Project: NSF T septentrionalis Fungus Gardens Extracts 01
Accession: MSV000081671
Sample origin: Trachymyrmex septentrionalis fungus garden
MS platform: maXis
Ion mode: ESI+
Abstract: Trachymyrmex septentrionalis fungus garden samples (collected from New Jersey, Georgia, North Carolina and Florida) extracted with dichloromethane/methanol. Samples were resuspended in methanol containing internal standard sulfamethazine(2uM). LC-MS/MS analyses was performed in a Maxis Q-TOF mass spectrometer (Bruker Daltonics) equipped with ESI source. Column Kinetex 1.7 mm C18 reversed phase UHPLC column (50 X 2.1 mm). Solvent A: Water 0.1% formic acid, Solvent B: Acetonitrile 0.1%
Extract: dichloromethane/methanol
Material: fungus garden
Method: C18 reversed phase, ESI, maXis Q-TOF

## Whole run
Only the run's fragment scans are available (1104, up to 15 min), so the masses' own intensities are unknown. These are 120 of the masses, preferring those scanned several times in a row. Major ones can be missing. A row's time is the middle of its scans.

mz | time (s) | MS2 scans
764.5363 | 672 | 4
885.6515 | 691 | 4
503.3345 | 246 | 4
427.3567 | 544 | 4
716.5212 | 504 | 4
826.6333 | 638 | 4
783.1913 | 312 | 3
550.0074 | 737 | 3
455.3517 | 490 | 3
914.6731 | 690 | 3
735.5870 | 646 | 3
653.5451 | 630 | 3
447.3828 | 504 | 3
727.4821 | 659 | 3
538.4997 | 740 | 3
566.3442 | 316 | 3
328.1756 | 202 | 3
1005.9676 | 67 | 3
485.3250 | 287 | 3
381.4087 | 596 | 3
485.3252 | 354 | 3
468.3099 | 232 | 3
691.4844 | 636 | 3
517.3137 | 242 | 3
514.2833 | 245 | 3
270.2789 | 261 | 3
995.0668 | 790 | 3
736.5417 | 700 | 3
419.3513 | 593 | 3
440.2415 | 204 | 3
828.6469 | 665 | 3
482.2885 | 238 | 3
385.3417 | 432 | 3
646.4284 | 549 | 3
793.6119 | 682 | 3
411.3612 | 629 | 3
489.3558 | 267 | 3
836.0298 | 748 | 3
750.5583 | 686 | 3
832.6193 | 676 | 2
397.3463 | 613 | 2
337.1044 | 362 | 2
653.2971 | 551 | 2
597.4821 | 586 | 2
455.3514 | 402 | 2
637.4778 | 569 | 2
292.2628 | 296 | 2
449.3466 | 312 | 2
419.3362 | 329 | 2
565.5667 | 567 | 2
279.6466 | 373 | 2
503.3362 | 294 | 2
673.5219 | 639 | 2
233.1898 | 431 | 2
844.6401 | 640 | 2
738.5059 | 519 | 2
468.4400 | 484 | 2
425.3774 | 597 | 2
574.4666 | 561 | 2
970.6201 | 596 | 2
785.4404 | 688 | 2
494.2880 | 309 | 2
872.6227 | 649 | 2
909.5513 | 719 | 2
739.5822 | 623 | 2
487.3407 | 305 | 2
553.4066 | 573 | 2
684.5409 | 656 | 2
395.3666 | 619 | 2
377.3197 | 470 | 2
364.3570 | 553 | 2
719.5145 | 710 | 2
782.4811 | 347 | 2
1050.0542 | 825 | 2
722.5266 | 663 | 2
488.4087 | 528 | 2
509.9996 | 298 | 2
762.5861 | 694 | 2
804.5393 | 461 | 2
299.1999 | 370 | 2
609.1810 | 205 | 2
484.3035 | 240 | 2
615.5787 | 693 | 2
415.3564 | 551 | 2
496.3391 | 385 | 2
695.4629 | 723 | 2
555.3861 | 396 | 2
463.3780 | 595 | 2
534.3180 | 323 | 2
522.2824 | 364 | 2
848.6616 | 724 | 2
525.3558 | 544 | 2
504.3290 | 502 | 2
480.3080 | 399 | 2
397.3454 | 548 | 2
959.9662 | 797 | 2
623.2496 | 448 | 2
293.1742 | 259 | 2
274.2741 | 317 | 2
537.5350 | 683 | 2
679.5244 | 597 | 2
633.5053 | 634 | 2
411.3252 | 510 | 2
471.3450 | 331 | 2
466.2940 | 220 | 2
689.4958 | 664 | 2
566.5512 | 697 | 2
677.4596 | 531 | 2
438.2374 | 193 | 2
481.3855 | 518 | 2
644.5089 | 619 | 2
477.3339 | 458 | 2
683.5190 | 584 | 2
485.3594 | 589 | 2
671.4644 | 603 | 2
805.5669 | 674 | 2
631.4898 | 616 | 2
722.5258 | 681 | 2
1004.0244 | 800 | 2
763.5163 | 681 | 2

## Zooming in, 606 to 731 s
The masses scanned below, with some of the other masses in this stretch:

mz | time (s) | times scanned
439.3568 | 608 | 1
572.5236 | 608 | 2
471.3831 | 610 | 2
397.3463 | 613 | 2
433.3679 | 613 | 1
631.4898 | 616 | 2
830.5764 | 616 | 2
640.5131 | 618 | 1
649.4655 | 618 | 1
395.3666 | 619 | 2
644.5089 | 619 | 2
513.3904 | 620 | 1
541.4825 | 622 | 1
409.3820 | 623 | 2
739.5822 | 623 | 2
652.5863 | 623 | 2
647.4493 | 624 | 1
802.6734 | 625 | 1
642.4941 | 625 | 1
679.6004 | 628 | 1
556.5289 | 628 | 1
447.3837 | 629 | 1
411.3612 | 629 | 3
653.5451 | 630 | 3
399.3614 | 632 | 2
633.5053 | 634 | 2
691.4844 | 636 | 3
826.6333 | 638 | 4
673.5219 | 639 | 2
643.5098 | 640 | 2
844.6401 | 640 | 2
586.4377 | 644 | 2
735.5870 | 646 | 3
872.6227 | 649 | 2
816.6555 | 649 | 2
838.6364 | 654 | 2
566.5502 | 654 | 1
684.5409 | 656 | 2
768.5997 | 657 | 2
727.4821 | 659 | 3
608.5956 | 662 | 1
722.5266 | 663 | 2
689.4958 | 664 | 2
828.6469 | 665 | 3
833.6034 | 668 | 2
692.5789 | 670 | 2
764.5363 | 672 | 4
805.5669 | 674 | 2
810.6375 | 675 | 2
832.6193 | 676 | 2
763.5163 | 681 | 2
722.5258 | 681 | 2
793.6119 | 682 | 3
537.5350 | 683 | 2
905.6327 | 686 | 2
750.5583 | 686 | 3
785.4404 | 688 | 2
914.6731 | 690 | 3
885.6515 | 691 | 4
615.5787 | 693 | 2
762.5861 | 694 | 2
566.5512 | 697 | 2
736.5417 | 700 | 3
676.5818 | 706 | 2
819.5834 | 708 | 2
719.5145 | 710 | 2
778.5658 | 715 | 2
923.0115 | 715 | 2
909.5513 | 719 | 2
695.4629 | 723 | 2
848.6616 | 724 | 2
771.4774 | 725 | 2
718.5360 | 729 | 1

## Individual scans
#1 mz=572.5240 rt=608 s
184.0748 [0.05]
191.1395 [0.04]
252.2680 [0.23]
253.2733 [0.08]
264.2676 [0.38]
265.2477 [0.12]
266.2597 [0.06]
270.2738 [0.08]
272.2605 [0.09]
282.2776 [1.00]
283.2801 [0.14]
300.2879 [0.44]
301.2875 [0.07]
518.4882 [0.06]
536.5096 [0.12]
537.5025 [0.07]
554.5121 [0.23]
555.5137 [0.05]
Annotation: Ion C34H70NO5+, likely [M+H]+ of C34H69NO5; structure open.
Peak formulas, by exact mass:
554.5121 C34H68NO4+ loss of H2O
301.2875 C22H37+
282.2776 C18H36NO+
264.2676 C18H34N+
252.2680 C17H34N+

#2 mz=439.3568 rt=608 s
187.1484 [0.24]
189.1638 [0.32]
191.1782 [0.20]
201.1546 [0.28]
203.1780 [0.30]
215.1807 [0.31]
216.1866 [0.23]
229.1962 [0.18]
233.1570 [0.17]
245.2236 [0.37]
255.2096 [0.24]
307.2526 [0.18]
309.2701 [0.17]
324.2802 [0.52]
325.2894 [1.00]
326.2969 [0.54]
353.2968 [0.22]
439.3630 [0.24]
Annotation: The ion is C30H47O2+.

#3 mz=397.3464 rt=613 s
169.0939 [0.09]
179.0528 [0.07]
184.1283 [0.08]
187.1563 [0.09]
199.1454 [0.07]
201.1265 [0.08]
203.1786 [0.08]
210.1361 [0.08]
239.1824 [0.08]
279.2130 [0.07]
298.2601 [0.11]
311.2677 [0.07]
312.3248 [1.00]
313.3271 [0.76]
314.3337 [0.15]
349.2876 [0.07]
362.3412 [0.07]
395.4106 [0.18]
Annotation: Tentative composition C28H45O+. This scan alone may not settle the call. Much of the strong signal is not assigned to this ion.

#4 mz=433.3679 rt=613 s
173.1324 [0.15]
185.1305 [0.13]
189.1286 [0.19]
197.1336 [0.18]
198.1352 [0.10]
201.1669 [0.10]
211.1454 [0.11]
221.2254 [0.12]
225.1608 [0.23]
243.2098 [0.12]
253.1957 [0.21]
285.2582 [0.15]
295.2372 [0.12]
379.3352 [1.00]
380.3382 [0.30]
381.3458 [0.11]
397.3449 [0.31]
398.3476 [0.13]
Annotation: The ion is C28H49O3+. This scan alone may not settle the call.

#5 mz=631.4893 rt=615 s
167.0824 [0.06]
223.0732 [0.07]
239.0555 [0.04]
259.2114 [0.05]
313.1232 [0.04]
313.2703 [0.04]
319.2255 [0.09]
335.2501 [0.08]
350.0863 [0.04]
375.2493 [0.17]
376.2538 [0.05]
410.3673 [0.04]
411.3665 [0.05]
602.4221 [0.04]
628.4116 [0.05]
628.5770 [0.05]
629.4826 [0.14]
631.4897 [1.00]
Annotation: Tentative composition C37H68NaO6+.

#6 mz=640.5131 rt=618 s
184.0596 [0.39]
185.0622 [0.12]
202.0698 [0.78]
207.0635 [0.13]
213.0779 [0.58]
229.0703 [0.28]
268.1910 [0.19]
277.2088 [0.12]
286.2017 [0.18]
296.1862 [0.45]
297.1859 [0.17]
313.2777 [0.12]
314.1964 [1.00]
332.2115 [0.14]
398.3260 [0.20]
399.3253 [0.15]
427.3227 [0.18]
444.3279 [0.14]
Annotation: Ion C37H70NO7+, likely [M+H]+ of C37H69NO7; structure open.
Peak formulas, by exact mass:
398.3260 C23H44NO4+
332.2115 C24H28O+•
314.1964 C16H28NO5+
297.1859 C20H25O2+
296.1862 C16H26NO4+
286.2017 C15H28NO4+
268.1910 C15H26NO3+
229.0703 C10H13O6+
213.0779 C13H11NO2+•
184.0596 C8H10NO4+

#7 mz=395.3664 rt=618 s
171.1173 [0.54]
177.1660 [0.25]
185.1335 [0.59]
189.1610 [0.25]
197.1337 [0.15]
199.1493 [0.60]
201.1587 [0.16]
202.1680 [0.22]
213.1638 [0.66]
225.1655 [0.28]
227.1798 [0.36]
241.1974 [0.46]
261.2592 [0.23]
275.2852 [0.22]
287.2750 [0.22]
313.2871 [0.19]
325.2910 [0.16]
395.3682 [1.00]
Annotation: Tentative composition C29H47+.

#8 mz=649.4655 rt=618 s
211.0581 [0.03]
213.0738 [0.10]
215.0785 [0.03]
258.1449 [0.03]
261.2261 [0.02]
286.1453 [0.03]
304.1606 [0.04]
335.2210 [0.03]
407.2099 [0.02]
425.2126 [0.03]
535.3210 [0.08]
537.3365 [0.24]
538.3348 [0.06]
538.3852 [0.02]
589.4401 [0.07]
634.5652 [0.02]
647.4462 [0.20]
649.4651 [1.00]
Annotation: Tentative composition C36H66NaO8+. Another ion of the same compound would help confirm this.

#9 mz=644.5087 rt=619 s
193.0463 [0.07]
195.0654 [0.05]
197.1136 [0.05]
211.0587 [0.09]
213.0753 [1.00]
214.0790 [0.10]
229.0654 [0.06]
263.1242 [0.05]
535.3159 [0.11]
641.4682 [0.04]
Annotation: Tentative composition C36H70NO8+. This scan alone may not settle the call.
Peak formulas, by exact mass:
213.0753 C10H13O5+
195.0654 C10H11O4+

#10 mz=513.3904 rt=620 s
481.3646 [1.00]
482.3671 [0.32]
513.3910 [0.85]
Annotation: Tentative composition C31H54NaO4+.
Peak formulas, by exact mass:
513.3910 C31H54NaO4+ (precursor)
481.3646 C30H50NaO3+ loss of CH4O

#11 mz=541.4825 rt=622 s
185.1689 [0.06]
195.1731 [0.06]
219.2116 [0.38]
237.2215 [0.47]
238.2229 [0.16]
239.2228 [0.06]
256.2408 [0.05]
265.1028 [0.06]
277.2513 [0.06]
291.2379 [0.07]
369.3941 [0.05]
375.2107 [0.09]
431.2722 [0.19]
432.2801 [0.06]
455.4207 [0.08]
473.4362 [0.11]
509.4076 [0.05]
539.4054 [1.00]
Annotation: Tentative composition C33H65O5+.

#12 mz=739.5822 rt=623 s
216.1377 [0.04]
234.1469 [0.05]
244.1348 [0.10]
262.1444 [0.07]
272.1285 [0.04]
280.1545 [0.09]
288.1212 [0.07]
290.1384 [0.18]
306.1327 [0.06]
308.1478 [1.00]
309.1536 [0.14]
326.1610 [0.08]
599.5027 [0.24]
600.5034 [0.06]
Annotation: Formula candidates: C42H79N2O8+, score 0.38. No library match.

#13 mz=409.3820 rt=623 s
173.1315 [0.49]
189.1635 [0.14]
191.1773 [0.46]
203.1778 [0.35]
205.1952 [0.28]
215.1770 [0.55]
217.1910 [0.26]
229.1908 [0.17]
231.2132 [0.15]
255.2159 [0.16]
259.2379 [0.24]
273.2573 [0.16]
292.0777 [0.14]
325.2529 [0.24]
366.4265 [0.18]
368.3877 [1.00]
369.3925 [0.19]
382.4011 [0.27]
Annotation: Tentative composition C30H49+. Much of the strong signal is not assigned to this ion.

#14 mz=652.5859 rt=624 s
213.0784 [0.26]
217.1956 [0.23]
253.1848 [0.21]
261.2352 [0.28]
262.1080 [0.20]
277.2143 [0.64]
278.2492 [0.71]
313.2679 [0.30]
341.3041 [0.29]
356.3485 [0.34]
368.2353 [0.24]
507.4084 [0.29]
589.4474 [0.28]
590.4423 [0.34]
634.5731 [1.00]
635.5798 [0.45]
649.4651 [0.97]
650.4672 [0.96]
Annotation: Tentative composition C40H78NO5+. Much of the strong signal is not assigned to this ion.

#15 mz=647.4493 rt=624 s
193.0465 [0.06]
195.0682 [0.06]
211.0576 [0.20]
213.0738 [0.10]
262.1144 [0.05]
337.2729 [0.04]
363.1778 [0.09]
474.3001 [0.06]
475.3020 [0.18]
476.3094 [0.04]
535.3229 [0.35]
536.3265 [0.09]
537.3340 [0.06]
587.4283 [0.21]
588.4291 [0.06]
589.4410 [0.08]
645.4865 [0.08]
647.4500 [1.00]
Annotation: Ion C36H64NaO8+, likely [M+Na]+ of C36H64O8; structure open. This scan alone may not settle the call.
Peak formulas, by exact mass:
647.4500 C36H64NaO8+ (precursor)
589.4410 C34H62NaO6+ loss of C2H2O2
587.4283 C34H60NaO6+ loss of C2H4O2
535.3229 C28H48NaO8+
476.3094 C26H45NaO6+•
475.3020 C26H44NaO6+
363.1778 C18H28NaO6+
337.2729 C21H37O3+
213.0738 C8H14NaO5+
211.0576 C8H12NaO5+
193.0465 C8H10NaO4+

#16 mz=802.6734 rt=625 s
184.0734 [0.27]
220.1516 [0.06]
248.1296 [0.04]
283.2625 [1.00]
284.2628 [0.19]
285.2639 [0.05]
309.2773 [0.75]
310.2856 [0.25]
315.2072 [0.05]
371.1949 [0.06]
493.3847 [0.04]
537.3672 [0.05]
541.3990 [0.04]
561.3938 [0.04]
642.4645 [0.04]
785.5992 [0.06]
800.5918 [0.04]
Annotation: Tentative composition C46H92NO9+.
Candidates for C46H88O9 [M+NH4]+, with the chance of each:
CCCCCCCCC=CCCCCCCCC(=O)OCCOCCOCCOCCOCCOCCOC(=O)CCCCCCCCCCCCCCC (in silico), p=19%
none of these, p=81%
Peak formulas, by exact mass:
309.2773 C20H37O2+
283.2625 C18H35O2+

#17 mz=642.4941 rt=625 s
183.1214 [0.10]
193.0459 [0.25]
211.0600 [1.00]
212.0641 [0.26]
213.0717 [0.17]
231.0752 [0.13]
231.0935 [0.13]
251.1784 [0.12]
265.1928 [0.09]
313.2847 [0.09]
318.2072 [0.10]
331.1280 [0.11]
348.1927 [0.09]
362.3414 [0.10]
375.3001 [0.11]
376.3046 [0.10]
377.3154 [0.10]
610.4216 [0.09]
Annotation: Elutes with scan 15, and the two masses fit one molecule, C36H64O8, as [M+Na]+ there and [M+NH4]+ here. That would make the ion C36H68NO8+.

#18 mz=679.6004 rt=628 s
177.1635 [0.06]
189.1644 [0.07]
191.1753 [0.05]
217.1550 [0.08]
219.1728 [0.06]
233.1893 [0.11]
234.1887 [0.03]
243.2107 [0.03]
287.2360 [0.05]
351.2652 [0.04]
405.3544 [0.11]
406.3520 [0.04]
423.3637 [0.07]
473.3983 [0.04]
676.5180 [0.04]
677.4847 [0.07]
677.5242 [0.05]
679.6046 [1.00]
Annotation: Tentative composition C46H79O3+. This scan alone may not settle the call.

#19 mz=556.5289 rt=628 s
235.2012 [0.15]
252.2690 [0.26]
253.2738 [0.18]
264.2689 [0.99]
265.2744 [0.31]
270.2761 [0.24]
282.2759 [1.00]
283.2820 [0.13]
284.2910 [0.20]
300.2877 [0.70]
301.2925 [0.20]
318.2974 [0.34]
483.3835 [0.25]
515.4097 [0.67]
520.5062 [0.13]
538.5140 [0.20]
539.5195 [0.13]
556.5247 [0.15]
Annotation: Tentative composition C34H70NO4+. Much of the strong signal is not assigned to this ion.

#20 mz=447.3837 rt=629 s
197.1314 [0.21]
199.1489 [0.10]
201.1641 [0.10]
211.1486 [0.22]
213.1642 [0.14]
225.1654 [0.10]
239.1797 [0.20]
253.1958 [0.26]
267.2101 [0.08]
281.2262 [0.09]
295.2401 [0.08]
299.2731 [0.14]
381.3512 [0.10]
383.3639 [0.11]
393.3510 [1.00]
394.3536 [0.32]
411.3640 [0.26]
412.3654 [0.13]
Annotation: Tentative composition C29H51O3+. This scan alone may not settle the call.
Candidates for C29H50O3 [M+H]+, with the chance of each:
3,7,16-Trihydroxystigmast-5-ene, CCC(CCC(C)C1C(O)CC2C3C(O)C=C4CC(O)CCC4(C)C3CCC21C)C(C)C, p=9%
CC(CCC(C)C1C(O)CC2C3CCC4CC(O)CCC4(C)C3CC(O)C21C)C1CC1C, p=4%
none of these, p=87%
Peak formulas, by exact mass:
393.3510 C29H45+ loss of 3 H2O
381.3512 C28H45+
299.2731 C22H35+
239.1797 C18H23+
213.1642 C16H21+
211.1486 C16H19+
201.1641 C15H21+
197.1314 C15H17+

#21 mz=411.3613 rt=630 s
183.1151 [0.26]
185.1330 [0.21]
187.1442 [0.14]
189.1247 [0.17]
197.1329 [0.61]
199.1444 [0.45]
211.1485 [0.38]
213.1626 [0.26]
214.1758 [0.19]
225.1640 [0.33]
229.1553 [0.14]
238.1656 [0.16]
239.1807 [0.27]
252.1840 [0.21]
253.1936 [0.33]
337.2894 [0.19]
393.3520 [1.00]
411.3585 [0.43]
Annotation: The ion is C29H47O+.
Candidates for C29H46O [M+H]+, with the chance of each:
CC(C)CCCC(C)C1CCC2C3=CC=C4C(C)(CCC(O)C4(C)C)C3=CCC21C, p=12%
7-dehydroporiferasterol, CCC(C=CC(C)C1CCC2C3=CC=C4CC(O)CCC4(C)C3CCC21C)C(C)C, p=7%
5-Dehydroavenasterol, CC=C(CCC(C)C1CCC2C3=CC=C4CC(O)CCC4(C)C3CCC21C)C(C)C, p=4%
CCC(CCC(C)C1CCC2C3=CC=C4CC(O)CCC4(C)C3=CCC21C)C(C)C, p=3%
none of these, p=74%
Peak formulas, by exact mass:
411.3585 C29H47O+ (precursor)
393.3520 C29H45+ loss of H2O
337.2894 C25H37+ loss of C4H10O
253.1936 C19H25+
225.1640 C17H21+
213.1626 C16H21+
211.1485 C16H19+
197.1329 C15H17+
185.1330 C14H17+

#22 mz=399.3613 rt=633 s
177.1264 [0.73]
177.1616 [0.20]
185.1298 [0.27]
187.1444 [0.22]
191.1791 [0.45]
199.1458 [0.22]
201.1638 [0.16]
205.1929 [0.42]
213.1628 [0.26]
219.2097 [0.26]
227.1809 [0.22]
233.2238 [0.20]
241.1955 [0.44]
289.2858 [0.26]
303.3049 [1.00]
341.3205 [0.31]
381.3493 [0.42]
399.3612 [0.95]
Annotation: The ion is C28H47O+. This scan alone may not settle the call.
Candidates for C28H46O [M+H]+, with the chance of each:
4alpha-methylzymosterol, CC(C)=CCCC(C)C1CCC2C3=C(CCC21C)C1(C)CCC(O)C(C)C1CC3, p=16%
none of these, p=84%
Peak formulas, by exact mass:
399.3612 C28H47O+ (precursor)
341.3205 C25H41+ loss of C3H6O
303.3049 C22H39+ loss of C6H8O
241.1955 C18H25+
219.2097 C16H27+
213.1628 C16H21+
201.1638 C15H21+
191.1791 C14H23+
177.1264 C12H17O+

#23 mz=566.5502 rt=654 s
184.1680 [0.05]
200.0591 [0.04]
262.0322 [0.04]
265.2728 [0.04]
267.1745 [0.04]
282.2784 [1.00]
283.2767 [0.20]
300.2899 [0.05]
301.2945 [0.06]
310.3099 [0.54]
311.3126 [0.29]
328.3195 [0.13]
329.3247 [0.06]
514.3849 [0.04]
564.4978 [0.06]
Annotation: Ion C36H72NO3+, likely [M+H]+ of C36H71NO3; structure open.
Candidates for C36H71NO3 [M+H]+, with the chance of each:
CCCCCCCCCCCCCCCCCC(=O)NCCOC(=O)CCCCCCCCCCCCCCC (in silico), p=8%
CCCCCCCCCCCCCCCCCC(=O)OCCNC(=O)CCCCCCCCCCCCCCC (in silico), p=6%
N-hexadecanoyl-N-(2-hydroxyethyl)octadecanamide, CCCCCCCCCCCCCCCCCC(=O)N(CCO)C(=O)CCCCCCCCCCCCCCC, p=5%
none of these, p=81%
Peak formulas, by exact mass:
328.3195 C20H42NO2+
310.3099 C20H40NO+
300.2899 C18H38NO2+
282.2784 C18H36NO+

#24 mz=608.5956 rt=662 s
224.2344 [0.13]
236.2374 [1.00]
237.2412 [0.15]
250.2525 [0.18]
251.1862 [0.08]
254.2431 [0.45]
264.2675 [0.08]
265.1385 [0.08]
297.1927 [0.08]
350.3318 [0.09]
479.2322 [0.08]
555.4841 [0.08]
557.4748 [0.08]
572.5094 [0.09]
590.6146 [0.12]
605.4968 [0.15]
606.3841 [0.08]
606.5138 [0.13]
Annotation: Likely the lipid Cer 39:1;O2 (C39H77NO3, [M+H]+).
Peak formulas, by exact mass:
264.2675 C18H34N+
250.2525 C17H32N+
236.2374 C16H30N+

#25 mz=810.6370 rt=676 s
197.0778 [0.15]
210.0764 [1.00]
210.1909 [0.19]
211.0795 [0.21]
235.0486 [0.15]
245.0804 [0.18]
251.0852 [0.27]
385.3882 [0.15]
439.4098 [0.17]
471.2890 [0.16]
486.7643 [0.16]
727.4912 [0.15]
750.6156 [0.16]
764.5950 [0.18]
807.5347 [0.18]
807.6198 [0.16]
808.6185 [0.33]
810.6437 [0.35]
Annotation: Precursor loses C2H6O to 764.5950, C2H4O2 to 750.6156. No confident formula. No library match.

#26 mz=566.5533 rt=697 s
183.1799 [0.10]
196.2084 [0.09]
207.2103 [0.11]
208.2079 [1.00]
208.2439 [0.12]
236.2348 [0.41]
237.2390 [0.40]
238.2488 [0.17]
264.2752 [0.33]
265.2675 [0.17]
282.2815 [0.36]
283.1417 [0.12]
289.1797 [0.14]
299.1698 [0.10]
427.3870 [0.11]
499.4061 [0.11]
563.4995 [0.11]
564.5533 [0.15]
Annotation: Tentative composition C36H72NO3+. This scan alone may not settle the call. Much of the strong signal is not assigned to this ion.

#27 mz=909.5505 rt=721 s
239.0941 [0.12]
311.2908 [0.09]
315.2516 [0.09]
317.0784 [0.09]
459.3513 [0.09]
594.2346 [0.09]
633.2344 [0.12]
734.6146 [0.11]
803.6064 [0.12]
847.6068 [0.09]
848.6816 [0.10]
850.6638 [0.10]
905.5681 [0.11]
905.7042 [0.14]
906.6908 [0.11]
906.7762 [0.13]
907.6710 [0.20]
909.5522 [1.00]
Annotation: Tentative composition C55H74N4NaO6+. Another ion of the same compound would help confirm this.

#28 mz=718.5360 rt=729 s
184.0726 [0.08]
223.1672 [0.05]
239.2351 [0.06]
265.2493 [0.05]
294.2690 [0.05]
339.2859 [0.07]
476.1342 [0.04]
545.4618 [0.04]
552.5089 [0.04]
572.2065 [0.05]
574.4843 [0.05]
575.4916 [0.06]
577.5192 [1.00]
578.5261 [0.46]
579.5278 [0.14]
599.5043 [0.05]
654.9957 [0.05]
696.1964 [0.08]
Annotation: The ion is C39H77NO8P+. Likely class: Glycerophospholipids.
Peak formulas, by exact mass:
578.5261 C33H73NO4P+
577.5192 C37H69O4+
574.4843 C36H64NO4+
184.0726 C5H15NO4P+

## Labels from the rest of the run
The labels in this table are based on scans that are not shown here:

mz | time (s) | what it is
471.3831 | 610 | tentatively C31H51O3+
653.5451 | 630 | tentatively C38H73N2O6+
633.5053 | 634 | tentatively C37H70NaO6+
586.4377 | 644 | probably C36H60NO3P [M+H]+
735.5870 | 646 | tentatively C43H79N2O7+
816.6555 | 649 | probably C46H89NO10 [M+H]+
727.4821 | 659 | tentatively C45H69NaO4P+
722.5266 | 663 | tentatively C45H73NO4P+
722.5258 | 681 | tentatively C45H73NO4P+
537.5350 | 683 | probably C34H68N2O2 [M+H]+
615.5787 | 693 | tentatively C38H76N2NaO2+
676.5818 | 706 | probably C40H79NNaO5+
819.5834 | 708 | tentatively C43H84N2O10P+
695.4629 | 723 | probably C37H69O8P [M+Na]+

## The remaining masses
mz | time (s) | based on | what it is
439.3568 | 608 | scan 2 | probably C30H47O2+
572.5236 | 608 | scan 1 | probably C34H69NO5 [M+H]+
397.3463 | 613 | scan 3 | tentatively C28H45O+ (the spectrum may be mixed)
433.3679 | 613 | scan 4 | probably C28H49O3+
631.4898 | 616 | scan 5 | tentatively C37H68NaO6+
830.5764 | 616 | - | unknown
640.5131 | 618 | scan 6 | probably C37H69NO7 [M+H]+
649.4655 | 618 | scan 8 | tentatively C36H66NaO8+
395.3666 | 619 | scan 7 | tentatively C29H47+
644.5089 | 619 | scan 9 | tentatively C36H70NO8+
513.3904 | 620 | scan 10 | tentatively C31H54NaO4+
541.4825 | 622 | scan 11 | tentatively C33H65O5+
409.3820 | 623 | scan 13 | tentatively C30H49+ (the spectrum may be mixed)
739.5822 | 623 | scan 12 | unknown
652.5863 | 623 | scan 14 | tentatively C40H78NO5+ (the spectrum may be mixed)
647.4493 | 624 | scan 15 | probably C36H64O8 [M+Na]+
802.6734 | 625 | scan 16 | tentatively C46H92NO9+
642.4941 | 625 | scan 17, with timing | probably [M+NH4]+ of the molecule that gives 647.4493 (C36H64O8)
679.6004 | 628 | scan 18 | tentatively C46H79O3+
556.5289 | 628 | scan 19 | tentatively C34H70NO4+ (the spectrum may be mixed)
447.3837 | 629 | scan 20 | tentatively C29H51O3+
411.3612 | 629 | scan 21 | C29H47O+
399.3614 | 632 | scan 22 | probably C28H47O+
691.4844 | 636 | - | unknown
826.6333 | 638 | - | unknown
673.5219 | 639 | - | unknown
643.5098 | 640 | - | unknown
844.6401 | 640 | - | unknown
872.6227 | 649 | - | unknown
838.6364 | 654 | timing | probably [M+Na]+ of the molecule that gives 816.6555 (C46H89NO10)
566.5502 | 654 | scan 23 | probably C36H71NO3 [M+H]+
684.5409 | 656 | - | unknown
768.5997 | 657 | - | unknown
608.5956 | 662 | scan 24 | likely Cer 39:1;O2, C39H77NO3 [M+H]+
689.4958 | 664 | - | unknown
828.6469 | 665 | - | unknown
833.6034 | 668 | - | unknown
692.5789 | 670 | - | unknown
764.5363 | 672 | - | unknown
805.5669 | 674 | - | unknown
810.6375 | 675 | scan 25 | unknown
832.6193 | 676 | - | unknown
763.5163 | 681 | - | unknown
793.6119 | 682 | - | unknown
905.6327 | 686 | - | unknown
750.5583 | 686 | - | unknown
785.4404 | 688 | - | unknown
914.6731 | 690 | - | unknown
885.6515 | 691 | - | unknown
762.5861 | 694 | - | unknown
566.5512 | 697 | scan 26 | tentatively C36H72NO3+ (the spectrum may be mixed)
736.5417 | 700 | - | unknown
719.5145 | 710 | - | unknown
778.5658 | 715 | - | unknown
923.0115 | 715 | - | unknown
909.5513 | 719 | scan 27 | tentatively C55H74N4NaO6+
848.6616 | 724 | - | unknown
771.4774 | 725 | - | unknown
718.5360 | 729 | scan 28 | C39H77NO8P+

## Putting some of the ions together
- At 624 s, 2 masses probably come from one molecule, C36H64O8: 647.4493 [M+Na]+ and 642.4941 [M+NH4]+.
- At 649 s, 2 masses probably come from one molecule, C46H89NO10: 816.6555 [M+H]+ and 838.6364 [M+Na]+.